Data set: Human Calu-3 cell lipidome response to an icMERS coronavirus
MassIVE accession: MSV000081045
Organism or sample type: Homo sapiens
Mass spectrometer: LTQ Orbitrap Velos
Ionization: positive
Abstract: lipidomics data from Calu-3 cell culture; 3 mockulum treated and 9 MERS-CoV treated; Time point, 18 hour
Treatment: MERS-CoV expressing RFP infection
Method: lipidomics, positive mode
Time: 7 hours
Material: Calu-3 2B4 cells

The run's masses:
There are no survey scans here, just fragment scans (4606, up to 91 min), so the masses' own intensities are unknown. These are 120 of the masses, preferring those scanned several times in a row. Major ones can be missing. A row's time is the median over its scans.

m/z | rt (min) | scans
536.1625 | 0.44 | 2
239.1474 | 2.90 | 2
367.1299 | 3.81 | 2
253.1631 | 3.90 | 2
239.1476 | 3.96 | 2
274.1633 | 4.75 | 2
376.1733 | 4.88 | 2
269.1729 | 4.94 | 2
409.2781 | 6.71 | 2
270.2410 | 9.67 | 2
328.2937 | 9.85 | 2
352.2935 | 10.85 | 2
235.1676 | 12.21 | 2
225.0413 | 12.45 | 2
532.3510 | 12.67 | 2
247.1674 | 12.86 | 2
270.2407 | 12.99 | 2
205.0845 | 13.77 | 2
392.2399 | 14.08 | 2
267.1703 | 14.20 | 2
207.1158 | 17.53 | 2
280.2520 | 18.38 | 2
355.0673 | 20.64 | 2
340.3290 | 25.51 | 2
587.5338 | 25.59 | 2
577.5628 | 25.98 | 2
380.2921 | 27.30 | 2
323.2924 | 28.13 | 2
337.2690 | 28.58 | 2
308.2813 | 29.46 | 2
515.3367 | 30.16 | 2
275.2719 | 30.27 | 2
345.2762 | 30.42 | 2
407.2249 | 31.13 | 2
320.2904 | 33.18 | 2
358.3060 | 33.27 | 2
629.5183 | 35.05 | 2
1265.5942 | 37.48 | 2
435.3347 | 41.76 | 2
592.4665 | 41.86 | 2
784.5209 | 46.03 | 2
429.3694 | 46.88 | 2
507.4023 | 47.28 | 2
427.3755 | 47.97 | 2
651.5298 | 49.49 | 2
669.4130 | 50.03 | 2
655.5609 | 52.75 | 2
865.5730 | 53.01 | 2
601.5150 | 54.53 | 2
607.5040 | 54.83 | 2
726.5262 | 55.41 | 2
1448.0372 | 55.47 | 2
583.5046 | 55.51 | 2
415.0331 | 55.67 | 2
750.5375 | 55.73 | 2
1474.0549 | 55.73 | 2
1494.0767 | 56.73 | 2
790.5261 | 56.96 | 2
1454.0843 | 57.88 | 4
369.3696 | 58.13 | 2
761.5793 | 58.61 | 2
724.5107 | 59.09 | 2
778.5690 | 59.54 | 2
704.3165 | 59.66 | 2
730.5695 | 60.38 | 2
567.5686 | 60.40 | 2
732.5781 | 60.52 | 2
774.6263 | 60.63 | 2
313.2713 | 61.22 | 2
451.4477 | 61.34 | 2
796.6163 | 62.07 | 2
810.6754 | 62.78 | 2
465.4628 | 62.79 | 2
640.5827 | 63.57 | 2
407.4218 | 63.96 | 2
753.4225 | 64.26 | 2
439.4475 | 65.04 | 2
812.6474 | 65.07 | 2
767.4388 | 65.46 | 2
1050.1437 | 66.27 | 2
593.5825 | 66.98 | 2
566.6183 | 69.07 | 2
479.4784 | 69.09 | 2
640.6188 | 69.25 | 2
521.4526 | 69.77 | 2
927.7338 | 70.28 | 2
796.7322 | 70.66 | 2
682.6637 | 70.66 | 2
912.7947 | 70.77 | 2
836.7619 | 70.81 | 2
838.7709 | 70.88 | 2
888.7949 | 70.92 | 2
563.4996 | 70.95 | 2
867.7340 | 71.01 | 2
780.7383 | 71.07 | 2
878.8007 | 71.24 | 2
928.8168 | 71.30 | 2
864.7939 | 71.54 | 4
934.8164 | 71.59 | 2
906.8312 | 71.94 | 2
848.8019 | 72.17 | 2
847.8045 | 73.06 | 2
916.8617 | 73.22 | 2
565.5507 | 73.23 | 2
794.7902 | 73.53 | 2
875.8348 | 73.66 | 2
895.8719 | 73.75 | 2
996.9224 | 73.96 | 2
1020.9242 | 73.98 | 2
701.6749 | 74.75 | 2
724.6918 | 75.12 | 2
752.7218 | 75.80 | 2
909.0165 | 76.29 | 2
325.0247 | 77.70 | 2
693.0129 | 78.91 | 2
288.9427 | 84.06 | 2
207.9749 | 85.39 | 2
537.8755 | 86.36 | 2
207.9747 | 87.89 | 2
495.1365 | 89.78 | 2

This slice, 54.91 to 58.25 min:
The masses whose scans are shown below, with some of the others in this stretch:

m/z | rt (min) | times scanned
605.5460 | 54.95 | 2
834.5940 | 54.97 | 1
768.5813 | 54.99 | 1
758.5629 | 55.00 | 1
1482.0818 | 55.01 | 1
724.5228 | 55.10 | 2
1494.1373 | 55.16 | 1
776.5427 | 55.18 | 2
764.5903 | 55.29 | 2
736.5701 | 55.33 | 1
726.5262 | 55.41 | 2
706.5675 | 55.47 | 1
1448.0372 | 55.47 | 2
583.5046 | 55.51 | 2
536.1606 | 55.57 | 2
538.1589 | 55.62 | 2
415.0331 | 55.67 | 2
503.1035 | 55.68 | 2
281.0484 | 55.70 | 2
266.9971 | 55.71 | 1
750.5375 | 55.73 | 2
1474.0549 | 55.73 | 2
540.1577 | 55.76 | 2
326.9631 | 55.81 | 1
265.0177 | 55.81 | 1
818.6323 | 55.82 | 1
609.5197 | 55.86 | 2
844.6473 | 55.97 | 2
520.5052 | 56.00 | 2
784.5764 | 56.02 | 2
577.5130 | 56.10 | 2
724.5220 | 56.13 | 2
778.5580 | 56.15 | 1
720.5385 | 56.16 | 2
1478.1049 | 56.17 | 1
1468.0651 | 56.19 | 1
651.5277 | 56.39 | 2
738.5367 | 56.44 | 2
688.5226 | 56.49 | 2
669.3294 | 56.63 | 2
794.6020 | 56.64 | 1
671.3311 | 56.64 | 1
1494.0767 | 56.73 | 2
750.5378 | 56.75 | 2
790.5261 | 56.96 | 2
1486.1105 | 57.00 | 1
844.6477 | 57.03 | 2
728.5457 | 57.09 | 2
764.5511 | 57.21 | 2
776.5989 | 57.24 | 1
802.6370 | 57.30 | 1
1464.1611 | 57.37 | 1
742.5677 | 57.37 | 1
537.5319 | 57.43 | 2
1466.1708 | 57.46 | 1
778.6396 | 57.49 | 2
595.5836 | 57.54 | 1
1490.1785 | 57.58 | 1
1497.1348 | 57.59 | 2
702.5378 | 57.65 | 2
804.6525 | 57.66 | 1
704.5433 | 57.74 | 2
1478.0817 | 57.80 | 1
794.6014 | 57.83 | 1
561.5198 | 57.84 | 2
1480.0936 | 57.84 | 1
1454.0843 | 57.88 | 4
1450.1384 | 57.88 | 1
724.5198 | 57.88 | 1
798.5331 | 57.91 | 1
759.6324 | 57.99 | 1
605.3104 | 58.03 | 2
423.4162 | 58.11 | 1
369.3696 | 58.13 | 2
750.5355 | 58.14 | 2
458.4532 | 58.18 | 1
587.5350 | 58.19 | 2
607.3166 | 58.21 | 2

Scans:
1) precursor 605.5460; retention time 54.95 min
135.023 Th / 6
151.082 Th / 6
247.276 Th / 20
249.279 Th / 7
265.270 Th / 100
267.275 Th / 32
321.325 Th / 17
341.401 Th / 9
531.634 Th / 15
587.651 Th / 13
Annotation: The ion is C39H73O4+. A better scan would help confirm this.

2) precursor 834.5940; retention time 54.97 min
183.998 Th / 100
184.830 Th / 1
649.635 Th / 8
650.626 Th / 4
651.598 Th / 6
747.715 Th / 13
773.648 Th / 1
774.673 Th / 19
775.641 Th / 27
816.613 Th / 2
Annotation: Ion formula probably C48H85NO8P+. A better scan would help confirm this. Some main peaks are unassigned, so the spectrum may be mixed.

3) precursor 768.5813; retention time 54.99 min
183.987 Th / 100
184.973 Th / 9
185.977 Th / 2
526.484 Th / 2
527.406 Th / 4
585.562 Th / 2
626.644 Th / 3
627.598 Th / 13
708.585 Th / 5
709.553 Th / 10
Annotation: Ion formula probably C44H83NO7P+. A better scan would help confirm this.

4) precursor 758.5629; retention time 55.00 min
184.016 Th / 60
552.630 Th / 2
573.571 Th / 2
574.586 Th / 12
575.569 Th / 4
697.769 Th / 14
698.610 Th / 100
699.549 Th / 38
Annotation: Ion formula probably C42H81NO8P+. A better scan would help confirm this. Some main peaks are unassigned, so the spectrum may be mixed.

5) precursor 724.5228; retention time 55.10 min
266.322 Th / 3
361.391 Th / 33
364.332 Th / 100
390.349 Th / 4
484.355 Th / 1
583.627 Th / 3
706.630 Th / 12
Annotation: Ion formula probably C41H75NO7P+. Estimated probability 0.78. Likely class: Glycerophospholipids. A better scan would help confirm this.

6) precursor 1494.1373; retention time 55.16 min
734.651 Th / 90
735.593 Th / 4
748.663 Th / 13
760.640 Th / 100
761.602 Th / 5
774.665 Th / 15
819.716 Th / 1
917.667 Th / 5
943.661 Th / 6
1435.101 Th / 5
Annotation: Ion formula probably C80H164N2NaO16P2+. Another ion of the same compound would help confirm this. Some main peaks are unassigned, so the spectrum may be mixed.

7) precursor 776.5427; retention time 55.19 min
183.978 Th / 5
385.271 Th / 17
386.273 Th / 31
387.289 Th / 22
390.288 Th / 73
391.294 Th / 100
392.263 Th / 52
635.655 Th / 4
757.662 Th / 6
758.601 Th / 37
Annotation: Ion formula probably C45H77NO7P+. What was isolated is the M+2 isotope of that ion.

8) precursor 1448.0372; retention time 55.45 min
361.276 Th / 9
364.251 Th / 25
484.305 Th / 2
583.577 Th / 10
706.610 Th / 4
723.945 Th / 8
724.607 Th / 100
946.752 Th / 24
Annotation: The ion is C82H149N2O14P2+. Another ion of the same compound would help confirm this. Some main peaks are unassigned, so the spectrum may be mixed.

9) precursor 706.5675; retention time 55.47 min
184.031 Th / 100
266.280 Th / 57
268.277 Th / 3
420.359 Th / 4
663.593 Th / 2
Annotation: Ion formula probably C39H81NO7P+. A better scan would help confirm this.

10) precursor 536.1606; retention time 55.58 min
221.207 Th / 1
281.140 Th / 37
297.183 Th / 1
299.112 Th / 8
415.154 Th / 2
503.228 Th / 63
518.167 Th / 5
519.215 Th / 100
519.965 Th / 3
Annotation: Likely siloxane background ion. A better scan would help confirm this. Estimated probability 0.93.

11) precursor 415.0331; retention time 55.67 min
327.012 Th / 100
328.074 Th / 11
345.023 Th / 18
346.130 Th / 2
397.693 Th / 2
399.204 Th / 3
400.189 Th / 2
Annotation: Likely inorganic or metal-containing ion. A better scan would help confirm this. Estimated probability 0.78.

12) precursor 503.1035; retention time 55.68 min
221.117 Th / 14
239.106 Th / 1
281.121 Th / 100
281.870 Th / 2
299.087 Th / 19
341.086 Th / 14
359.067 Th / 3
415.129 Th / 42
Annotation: Likely siloxane background ion. A better scan would help confirm this. Estimated probability 0.93.

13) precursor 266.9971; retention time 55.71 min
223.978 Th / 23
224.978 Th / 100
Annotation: Likely inorganic or metal-containing ion. A better scan would help confirm this. Estimated probability 0.78.

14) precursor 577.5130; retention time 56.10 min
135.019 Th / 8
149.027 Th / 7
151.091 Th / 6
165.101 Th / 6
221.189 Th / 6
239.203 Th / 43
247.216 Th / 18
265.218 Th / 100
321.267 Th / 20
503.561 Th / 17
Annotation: Ion formula probably C37H69O4+. A better scan would help confirm this.

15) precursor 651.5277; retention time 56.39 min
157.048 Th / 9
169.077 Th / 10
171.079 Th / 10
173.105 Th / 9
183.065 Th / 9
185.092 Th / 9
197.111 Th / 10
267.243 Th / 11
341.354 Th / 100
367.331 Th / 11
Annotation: The ion is C43H71O4+. A better scan would help confirm this. Some main peaks are unassigned, so the spectrum may be mixed.

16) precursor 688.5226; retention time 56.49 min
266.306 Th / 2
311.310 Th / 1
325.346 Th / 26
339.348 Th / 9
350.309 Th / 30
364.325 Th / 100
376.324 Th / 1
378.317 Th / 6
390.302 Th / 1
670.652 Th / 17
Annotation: The ion is C38H75NO7P+. Estimated probability 0.98. Likely class: Glycerophospholipids. A better scan would help confirm this.
Peaks:
- 325.346 C22H45O+

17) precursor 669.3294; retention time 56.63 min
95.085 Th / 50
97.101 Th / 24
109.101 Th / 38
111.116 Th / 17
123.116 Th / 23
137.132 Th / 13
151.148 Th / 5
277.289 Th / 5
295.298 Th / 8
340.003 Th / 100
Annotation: Low-mass fragments fit 151.148 C11H19+, 137.132 C10H17+, 123.116 C9H15+, 111.116 C8H15+, 109.101 C8H13+, 97.101 C7H13+, 95.085 C7H11+.

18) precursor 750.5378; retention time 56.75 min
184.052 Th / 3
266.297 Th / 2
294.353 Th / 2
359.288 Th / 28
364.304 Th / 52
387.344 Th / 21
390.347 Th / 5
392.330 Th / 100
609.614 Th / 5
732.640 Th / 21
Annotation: Ion formula probably C43H77NO7P+. Estimated probability 0.75. Likely class: Glycerophospholipids. A better scan would help confirm this.
Peaks:
- 387.344 C23H47O4+
- 392.330 C28H42N+

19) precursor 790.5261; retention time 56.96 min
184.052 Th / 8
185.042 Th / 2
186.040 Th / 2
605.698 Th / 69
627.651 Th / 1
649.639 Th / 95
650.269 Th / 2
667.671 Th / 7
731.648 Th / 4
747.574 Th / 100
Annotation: Ion formula probably C43H78NNaO8P+. A better scan would help confirm this. Some main peaks are unassigned, so the spectrum may be mixed.

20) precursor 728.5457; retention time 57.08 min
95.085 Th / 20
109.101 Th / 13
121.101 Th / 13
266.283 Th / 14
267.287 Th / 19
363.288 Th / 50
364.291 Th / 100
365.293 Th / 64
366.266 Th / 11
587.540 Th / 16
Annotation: Low-mass fragments fit 121.101 C9H13+, 109.101 C8H13+, 95.085 C7H11+.

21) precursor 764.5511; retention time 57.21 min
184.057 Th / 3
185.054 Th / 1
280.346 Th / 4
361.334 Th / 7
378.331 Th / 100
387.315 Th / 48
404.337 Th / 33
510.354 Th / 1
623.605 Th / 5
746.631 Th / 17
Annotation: The ion is C44H79NO7P+. A better scan would help confirm this.

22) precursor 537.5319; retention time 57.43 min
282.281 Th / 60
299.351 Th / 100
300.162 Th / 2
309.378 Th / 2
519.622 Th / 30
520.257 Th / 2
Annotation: The ion is C34H69N2O2+. A better scan would help confirm this. Some main peaks are unassigned, so the spectrum may be mixed.

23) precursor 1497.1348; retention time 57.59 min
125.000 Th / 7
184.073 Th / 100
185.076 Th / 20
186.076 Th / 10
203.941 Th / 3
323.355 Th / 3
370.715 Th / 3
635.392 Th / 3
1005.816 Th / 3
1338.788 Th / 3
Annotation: Ion formula probably C82H164NO17P2+. A better scan would help confirm this. Estimated probability 0.79.
Peaks:
- 125.000 C2H6O4P+
- 184.073 C5H15NO4P+

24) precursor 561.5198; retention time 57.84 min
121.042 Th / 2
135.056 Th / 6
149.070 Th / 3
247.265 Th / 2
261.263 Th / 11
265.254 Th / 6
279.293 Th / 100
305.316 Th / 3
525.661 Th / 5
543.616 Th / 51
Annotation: Ion formula probably C37H69O3+. A better scan would help confirm this. Some main peaks are unassigned, so the spectrum may be mixed.

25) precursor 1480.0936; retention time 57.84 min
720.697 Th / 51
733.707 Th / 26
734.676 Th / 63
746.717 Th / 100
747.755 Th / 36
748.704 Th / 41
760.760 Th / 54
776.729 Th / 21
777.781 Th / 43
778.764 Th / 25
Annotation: Ion formula probably C84H157N2O14P2+. Another ion of the same compound would help confirm this. Some main peaks are unassigned, so the spectrum may be mixed.

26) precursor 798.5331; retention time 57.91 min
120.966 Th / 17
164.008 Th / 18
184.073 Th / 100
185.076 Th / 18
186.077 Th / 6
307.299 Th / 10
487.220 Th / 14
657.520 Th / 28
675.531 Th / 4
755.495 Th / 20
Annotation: Ion formula probably C45H78NNaO7P+. Estimated probability 0.85. Likely class: Glycerophospholipids.
Peaks:
- 164.008 C2H8NNaO4P+
- 307.299 C21H39O+
- 487.220 C25H37NaO6P+
- 657.520 C43H70NaO3+
- 755.495 C43H73NaO7P+ (loss of C2H5N)

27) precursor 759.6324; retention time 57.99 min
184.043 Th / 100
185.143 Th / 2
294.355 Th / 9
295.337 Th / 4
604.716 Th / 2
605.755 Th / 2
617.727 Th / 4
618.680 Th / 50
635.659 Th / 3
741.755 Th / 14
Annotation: Probably PE-Cer 41:1;O2, C43H87N2O6P, as [M+H]+. A better scan would help confirm this. Estimated probability 0.80.

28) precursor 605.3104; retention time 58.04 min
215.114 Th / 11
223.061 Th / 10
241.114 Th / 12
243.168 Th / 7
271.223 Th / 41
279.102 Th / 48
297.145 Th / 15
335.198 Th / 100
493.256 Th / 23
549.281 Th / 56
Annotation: The ion is C33H51O6P2+. A better scan would help confirm this.

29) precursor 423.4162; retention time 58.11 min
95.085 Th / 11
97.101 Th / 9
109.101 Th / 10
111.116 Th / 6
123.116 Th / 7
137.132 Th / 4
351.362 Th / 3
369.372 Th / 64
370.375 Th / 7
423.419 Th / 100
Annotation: Candidate ion formulas, none certain: C28H55O2+ 0.87. Top candidate: [M+H]+ of C28H54O2. If C28H55O2+: assigned ions: 369.372 C24H49O2+, 351.362 C24H47O+, 137.132 C10H17+, 123.116 C9H15+, 111.116 C8H15+, 109.101 C8H13+, 97.101 C7H13+, 95.085 C7H11+.

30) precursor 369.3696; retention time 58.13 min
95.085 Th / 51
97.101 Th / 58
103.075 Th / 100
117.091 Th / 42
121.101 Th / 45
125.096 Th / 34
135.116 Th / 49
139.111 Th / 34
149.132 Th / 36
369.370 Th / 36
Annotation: Ion formula probably C24H49O2+. Estimated probability 0.89. Likely class: Fatty Acyls.
Peaks:
- 95.085 C7H11+
- 97.101 C7H13+
- 103.075 C5H11O2+
- 117.091 C6H13O2+
- 121.101 C9H13+
- 125.096 C8H13O+
- 135.116 C10H15+
- 139.111 C9H15O+
- 149.132 C11H17+
- 369.370 precursor

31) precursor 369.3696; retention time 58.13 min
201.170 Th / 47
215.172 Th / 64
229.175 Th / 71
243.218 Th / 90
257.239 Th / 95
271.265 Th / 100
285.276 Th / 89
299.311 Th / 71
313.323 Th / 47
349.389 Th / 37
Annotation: Ion formula probably C24H49O2+. A better scan would help confirm this. Some main peaks are unassigned, so the spectrum may be mixed.

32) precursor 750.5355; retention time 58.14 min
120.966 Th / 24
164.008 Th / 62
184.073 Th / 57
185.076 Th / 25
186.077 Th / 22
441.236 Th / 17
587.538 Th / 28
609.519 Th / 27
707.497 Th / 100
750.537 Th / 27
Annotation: The ion is C41H78NNaO7P+. Estimated probability 0.92. Likely class: Glycerophospholipids. A better scan would help confirm this.
Peaks:
- 164.008 C2H8NNaO4P+
- 441.236 C21H39NaO6P+
- 587.538 C39H71O3+
- 609.519 C39H70NaO3+
- 707.497 C39H73NaO7P+ (loss of C2H5N)
- 750.537 precursor

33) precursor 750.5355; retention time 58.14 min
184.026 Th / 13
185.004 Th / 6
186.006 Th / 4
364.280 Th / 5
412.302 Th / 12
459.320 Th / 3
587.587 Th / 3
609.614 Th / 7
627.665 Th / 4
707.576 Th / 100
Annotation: The ion is C41H78NNaO7P+. A better scan would help confirm this. Some main peaks are unassigned, so the spectrum may be mixed.

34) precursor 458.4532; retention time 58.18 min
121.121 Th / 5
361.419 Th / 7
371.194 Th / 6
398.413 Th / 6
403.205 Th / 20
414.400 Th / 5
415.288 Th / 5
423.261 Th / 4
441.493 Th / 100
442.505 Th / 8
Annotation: Ion formula probably C28H60NO3+. A better scan would help confirm this. Some main peaks are unassigned, so the spectrum may be mixed.

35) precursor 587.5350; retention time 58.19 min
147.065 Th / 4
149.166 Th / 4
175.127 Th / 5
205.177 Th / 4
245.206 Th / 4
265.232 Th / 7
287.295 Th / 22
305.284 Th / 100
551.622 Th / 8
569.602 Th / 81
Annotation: Ion formula probably C39H71O3+. A better scan would help confirm this.

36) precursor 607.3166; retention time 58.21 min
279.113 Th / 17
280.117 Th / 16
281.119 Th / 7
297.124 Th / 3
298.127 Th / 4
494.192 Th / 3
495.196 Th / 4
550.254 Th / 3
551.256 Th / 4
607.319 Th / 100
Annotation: Mass differences fit C4H8 to 551.256.

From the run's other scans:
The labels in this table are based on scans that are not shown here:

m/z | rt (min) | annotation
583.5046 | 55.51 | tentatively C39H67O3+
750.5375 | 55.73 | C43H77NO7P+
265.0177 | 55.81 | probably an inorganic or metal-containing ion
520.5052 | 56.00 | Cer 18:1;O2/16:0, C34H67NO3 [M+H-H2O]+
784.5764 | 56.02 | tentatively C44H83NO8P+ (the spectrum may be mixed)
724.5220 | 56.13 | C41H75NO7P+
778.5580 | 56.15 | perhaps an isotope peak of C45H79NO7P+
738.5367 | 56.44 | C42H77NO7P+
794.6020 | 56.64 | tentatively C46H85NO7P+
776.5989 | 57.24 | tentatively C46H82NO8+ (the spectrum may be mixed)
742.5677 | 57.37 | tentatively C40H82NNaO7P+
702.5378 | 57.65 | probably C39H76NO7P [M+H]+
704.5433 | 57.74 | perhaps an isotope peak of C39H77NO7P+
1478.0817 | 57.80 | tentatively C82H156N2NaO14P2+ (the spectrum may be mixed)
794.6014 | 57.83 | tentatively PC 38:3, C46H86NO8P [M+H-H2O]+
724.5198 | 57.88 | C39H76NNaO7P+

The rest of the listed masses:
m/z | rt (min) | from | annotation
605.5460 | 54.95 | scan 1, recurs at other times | probably C39H73O4+ (perhaps background, or a peak's tail)
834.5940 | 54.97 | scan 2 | tentatively C48H85NO8P+ (the spectrum may be mixed)
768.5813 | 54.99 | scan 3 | tentatively C44H83NO7P+
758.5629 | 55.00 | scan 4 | tentatively C42H81NO8P+ (the spectrum may be mixed)
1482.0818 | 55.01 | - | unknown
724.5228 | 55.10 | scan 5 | tentatively C41H75NO7P+
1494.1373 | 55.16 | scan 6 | tentatively C80H164N2NaO16P2+ (the spectrum may be mixed)
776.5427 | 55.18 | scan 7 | perhaps an isotope peak of C45H77NO7P+
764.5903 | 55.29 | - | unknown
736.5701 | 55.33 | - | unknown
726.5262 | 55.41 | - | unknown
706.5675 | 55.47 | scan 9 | tentatively C39H81NO7P+
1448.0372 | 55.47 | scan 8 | probably C82H149N2O14P2+ (the spectrum may be mixed)
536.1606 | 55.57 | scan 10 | probably a siloxane background ion
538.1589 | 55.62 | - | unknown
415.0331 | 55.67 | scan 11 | probably an inorganic or metal-containing ion
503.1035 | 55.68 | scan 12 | probably a siloxane background ion
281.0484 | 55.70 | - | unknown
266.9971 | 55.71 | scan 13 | probably an inorganic or metal-containing ion
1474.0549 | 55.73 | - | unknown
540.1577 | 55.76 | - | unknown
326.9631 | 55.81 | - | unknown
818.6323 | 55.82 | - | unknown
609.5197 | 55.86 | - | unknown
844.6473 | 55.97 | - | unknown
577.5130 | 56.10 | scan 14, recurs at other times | tentatively C37H69O4+ (perhaps background, or a peak's tail)
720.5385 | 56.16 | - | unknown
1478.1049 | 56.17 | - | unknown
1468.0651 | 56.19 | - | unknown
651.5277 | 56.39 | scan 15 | probably C43H71O4+ (the spectrum may be mixed)
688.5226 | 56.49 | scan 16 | probably C38H75NO7P+
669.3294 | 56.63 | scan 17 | unknown
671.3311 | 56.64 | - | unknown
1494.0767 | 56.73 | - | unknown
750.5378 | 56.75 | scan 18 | tentatively C43H77NO7P+
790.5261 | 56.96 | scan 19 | tentatively C43H78NNaO8P+ (the spectrum may be mixed)
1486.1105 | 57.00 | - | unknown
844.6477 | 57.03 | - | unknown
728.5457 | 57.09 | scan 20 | unknown
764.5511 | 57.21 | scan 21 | probably C44H79NO7P+
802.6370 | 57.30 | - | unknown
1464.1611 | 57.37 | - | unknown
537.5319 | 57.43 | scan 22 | probably C34H69N2O2+ (the spectrum may be mixed)
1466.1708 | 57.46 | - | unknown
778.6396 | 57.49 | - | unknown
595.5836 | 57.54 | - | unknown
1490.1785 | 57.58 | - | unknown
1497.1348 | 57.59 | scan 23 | tentatively C82H164NO17P2+
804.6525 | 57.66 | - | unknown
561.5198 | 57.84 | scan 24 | tentatively C37H69O3+ (the spectrum may be mixed)
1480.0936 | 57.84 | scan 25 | tentatively C84H157N2O14P2+ (the spectrum may be mixed)
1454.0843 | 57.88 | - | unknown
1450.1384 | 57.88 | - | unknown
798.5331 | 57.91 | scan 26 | tentatively C45H78NNaO7P+
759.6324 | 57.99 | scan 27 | likely PE-Cer 41:1;O2, C43H87N2O6P [M+H]+
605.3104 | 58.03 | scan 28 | probably C33H51O6P2+
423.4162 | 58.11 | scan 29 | unknown
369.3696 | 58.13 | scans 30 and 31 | tentatively C24H49O2+
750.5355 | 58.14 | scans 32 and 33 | probably C41H78NNaO7P+
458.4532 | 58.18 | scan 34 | tentatively C28H60NO3+ (the spectrum may be mixed)
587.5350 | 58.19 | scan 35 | tentatively C39H71O3+
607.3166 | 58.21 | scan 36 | unknown